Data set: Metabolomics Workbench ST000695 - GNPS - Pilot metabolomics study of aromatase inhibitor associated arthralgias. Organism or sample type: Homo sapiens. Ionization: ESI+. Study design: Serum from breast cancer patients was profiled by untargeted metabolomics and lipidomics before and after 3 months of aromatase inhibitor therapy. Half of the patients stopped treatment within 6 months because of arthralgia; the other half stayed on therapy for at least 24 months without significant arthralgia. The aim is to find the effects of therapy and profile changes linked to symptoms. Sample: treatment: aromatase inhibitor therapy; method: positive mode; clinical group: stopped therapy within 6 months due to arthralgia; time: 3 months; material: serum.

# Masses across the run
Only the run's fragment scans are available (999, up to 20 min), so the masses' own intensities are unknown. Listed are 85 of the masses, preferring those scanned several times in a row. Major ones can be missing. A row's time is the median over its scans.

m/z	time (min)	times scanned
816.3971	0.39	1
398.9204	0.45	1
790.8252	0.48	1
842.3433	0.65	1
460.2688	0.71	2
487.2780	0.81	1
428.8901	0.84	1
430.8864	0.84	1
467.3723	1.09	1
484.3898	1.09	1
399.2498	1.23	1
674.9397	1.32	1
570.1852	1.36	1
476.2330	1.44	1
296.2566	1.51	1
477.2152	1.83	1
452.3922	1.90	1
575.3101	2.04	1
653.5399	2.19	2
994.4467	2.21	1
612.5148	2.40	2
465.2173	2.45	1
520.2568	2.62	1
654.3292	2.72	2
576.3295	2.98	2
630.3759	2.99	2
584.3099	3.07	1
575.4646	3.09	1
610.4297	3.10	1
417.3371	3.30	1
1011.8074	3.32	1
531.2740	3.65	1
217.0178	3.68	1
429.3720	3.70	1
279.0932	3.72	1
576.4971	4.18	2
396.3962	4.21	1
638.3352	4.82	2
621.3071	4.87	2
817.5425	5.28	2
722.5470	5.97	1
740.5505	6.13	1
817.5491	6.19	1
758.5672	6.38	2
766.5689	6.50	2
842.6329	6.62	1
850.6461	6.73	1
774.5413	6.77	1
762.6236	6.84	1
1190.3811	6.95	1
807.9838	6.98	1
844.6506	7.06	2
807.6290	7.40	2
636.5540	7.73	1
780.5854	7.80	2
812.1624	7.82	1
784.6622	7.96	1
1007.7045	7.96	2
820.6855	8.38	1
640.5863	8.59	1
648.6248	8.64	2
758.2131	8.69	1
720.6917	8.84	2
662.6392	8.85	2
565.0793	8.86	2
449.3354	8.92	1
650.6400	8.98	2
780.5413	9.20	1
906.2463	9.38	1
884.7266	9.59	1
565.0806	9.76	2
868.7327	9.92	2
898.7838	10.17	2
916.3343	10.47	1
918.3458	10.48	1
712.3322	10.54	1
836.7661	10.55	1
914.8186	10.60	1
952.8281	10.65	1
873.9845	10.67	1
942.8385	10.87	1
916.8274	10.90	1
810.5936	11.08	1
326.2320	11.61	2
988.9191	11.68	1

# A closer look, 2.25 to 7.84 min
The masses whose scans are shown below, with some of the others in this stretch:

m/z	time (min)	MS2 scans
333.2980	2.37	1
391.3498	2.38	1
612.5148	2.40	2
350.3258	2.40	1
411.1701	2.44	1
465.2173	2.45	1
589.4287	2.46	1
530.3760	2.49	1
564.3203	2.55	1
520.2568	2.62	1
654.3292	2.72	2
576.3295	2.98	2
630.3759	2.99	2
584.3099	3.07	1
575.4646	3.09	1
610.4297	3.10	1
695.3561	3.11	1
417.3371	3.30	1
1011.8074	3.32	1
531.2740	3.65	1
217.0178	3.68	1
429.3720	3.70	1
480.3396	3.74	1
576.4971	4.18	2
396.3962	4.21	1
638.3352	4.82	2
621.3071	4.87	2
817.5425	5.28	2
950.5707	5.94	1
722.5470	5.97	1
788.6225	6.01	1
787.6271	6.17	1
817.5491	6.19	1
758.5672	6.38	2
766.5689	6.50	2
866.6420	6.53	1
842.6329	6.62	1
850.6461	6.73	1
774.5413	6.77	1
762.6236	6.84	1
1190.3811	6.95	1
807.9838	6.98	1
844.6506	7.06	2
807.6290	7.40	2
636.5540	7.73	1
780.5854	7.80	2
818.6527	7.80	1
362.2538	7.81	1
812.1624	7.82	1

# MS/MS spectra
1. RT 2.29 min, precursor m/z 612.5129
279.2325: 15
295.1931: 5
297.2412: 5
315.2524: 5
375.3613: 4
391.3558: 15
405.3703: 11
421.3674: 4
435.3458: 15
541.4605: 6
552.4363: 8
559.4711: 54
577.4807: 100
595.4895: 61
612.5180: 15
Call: C36H70NO6+; most likely C36H66O6 as [M+NH4]+. No structure assigned.
Assigned peaks: 612.5180 C36H70NO6+ precursor | 595.4895 C36H67O6+ loss of NH3 | 577.4807 C36H65O5+ loss of H2O + NH3 | 559.4711 C36H63O4+ loss of 2 H2O + NH3 | 541.4605 C36H61O3+ | 421.3674 C27H49O3+ | 405.3703 C27H49O2+ | 391.3558 C26H47O2+ | 375.3613 C26H47O+ | 315.2524 C18H35O4+ | 297.2412 C18H33O3+ | 295.1931 C17H27O4+ | 279.2325 C18H31O2+

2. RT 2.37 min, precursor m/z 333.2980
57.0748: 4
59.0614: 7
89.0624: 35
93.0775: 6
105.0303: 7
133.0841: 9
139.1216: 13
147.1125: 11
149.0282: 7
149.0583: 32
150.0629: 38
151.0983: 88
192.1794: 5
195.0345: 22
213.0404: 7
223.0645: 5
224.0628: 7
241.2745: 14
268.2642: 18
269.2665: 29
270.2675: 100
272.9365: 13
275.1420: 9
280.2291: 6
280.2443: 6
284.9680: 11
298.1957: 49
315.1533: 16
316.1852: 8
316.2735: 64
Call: Ion formula probably C19H41O4+. A better scan would help confirm this.

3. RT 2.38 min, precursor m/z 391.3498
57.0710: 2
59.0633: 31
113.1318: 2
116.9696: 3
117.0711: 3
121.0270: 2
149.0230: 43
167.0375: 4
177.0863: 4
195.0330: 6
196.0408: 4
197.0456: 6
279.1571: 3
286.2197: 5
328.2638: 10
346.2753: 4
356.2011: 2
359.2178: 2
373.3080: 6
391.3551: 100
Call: The ion is C21H47N2O4+. This ion alone may not settle the call.

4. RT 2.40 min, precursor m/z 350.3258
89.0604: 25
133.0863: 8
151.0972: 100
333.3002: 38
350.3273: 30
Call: Tentatively 2-[2-(2-tridecoxyethoxy)ethoxy]ethanol, CCCCCCCCCCCCCOCCOCCOCCO or a related isomer (C19H40O4, [M+NH4]+).
Assigned peaks: 350.3273 C19H44NO4+ precursor | 333.3002 C19H41O4+ loss of NH3 | 151.0972 C6H15O4+

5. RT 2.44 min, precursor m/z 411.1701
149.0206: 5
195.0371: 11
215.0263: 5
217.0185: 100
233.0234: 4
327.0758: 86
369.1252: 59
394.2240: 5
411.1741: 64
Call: C24H28O4P+; most likely C24H27O4P as [M+H]+. No structure assigned.
Candidates for C24H27O4P [M+H]+, with the chance of each: 0.18 Bis(2-isopropylphenyl) phenyl phosphate, CC(C)c1ccccc1OP(=O)(Oc1ccccc1)Oc1ccccc1C(C)C | 0.04 phenyl bis(4-propan-2-ylphenyl) phosphate, CC(C)c1ccc(OP(=O)(Oc2ccccc2)Oc2ccc(C(C)C)cc2)cc1 | 0.03 [3,4-di(propan-2-yl)phenyl] diphenyl phosphate, CC(C)c1ccc(OP(=O)(Oc2ccccc2)Oc2ccccc2)cc1C(C)C | 0.75 not listed
Assigned peaks: 411.1741 C24H28O4P+ precursor | 369.1252 C21H22O4P+ loss of C3H6 | 327.0758 C18H16O4P+ loss of C6H12

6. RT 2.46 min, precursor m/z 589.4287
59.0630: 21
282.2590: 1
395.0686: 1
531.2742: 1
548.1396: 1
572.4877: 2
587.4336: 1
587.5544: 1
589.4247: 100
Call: Ion formula probably C30H62NaO9+. This ion alone may not settle the call.

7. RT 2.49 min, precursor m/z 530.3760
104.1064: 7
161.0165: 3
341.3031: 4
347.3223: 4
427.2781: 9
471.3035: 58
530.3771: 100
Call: Neutral losses: C3H9N to 471.3035. Low-mass fragments fit 104.1064 C5H14NO+. No confident formula. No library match.

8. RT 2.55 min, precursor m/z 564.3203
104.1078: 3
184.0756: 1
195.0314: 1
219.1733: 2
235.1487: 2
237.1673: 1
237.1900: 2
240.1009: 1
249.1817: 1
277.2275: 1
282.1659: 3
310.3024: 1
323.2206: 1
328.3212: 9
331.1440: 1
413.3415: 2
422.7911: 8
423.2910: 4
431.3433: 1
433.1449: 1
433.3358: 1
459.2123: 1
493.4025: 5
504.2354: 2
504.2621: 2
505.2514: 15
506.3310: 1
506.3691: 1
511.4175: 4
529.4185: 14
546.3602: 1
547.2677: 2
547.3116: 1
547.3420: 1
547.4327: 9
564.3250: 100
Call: Neutral losses: C3H9N to 505.2514. Low-mass fragments fit 104.1078 C5H14NO+. Often a marker: 104.1078 (choline); isomers are possible. No confident formula. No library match.

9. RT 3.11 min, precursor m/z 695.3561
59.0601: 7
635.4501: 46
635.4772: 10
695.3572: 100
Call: Ion formula probably C35H57N2O8P2+. This ion alone may not settle the call.

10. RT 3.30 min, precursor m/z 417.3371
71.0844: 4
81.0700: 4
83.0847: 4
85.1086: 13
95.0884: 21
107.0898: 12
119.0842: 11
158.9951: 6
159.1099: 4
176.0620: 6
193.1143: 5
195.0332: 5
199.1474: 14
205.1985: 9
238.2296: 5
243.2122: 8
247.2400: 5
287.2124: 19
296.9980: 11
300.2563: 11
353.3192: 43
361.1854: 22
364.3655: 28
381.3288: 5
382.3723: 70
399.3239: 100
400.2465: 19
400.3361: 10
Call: Ion formula probably C27H45O3+. This spectrum alone may not be enough to confirm it.

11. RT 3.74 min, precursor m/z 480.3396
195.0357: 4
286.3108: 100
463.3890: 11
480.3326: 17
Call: Ranked ion formulas (unconfirmed): C24H51NO6P+, score 0.16. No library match.

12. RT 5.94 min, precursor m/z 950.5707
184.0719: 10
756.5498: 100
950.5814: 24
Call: The ion is C49H86NNaO13P+. This ion alone may not settle the call.

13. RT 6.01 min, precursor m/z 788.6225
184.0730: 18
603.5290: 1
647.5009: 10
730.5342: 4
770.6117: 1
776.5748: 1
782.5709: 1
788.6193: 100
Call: Ion formula probably C44H88N2O7P+. What was isolated is the M+1 isotope of that ion.

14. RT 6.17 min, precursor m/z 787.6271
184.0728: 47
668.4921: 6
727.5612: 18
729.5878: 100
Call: Likely the lipid SM 39:2;O3 (C44H87N2O7P, [M+H]+).
Assigned peaks: 727.5612 C42H80O7P+ loss of C2H8N2 | 184.0728 C5H15NO4P+

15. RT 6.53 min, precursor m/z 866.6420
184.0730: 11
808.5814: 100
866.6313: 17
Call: Ion formula probably C42H92NO16+. This ion alone may not settle the call.

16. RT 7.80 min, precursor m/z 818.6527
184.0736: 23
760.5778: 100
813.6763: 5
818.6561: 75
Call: Ion formula probably C46H91NO8P+. What was isolated is the M+2 isotope of that ion.

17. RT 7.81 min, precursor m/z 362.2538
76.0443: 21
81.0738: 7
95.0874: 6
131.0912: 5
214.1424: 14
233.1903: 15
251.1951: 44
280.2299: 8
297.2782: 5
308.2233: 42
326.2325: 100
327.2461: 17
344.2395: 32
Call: C18H36NO6+; most likely C18H35NO6 as [M+H]+. No structure assigned. A better scan would help confirm this.
Candidates for C18H35NO6 [M+H]+, with the chance of each: 0.14 O=C(O)CNC(=O)CCCCCCCC(O)C(O)CCCCCCO (in silico) | 0.86 not listed
Assigned peaks: 326.2325 C18H32NO4+ loss of 2 H2O | 308.2233 C18H30NO3+ loss of 3 H2O | 280.2299 C17H30NO2+ | 233.1903 C16H25O+ | 214.1424 C11H20NO3+ | 95.0874 C7H11+

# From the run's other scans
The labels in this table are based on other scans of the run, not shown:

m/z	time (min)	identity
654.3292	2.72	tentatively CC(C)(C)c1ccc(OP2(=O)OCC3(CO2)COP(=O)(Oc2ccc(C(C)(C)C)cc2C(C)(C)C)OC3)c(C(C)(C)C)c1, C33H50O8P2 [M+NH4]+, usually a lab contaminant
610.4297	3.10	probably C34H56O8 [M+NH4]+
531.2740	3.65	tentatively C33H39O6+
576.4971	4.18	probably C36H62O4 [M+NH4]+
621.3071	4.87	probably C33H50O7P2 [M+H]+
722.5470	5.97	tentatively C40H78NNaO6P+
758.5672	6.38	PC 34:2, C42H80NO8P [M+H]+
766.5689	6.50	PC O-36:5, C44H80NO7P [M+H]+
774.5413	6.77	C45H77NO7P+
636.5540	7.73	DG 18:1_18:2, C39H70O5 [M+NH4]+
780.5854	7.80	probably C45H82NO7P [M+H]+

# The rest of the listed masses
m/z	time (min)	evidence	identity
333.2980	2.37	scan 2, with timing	probably [M+H]+ of the molecule that gives 350.3258 (tentatively 2-[2-(2-tridecoxyethoxy)ethoxy]ethanol or an isomer), usually a lab contaminant
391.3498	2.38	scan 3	probably C21H47N2O4+
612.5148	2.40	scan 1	probably C36H66O6 [M+NH4]+
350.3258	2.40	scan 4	tentatively 2-[2-(2-tridecoxyethoxy)ethoxy]ethanol or an isomer, C19H40O4 [M+NH4]+, usually a lab contaminant
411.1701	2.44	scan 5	probably C24H27O4P [M+H]+
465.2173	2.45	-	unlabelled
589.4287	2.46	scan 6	tentatively C30H62NaO9+
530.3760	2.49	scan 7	unlabelled
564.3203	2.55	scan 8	unlabelled
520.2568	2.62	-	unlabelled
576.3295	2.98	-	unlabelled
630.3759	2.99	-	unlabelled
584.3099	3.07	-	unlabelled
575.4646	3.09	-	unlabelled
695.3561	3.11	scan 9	tentatively C35H57N2O8P2+
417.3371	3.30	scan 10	tentatively C27H45O3+
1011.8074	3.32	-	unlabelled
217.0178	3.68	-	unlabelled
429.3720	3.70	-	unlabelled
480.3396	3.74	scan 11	unlabelled
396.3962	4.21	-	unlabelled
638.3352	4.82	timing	probably [M+NH4]+ of the molecule that gives 621.3071 (C33H50O7P2)
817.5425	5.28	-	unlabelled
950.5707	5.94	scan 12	probably C49H86NNaO13P+
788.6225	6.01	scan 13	perhaps an isotope peak of C44H88N2O7P+
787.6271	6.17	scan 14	likely SM 39:2;O3, C44H87N2O7P [M+H]+
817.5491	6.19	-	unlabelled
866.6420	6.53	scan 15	tentatively C42H92NO16+
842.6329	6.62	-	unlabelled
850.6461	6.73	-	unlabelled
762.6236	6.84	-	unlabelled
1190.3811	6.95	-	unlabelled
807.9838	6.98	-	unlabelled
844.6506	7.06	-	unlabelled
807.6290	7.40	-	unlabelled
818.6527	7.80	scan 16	perhaps an isotope peak of C46H91NO8P+
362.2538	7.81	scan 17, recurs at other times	probably C18H35NO6 [M+H]+ (perhaps background, or a peak's tail)
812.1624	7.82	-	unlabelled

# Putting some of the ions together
- At 2.40 min, 2 masses probably come from one molecule, tentatively 2-[2-(2-tridecoxyethoxy)ethoxy]ethanol or an isomer (C19H40O4), usually a lab contaminant: 350.3258 [M+NH4]+ and 333.2980 [M+H]+.
- At 4.87 min, 2 masses probably come from one molecule, C33H50O7P2: 621.3071 [M+H]+ and 638.3352 [M+NH4]+.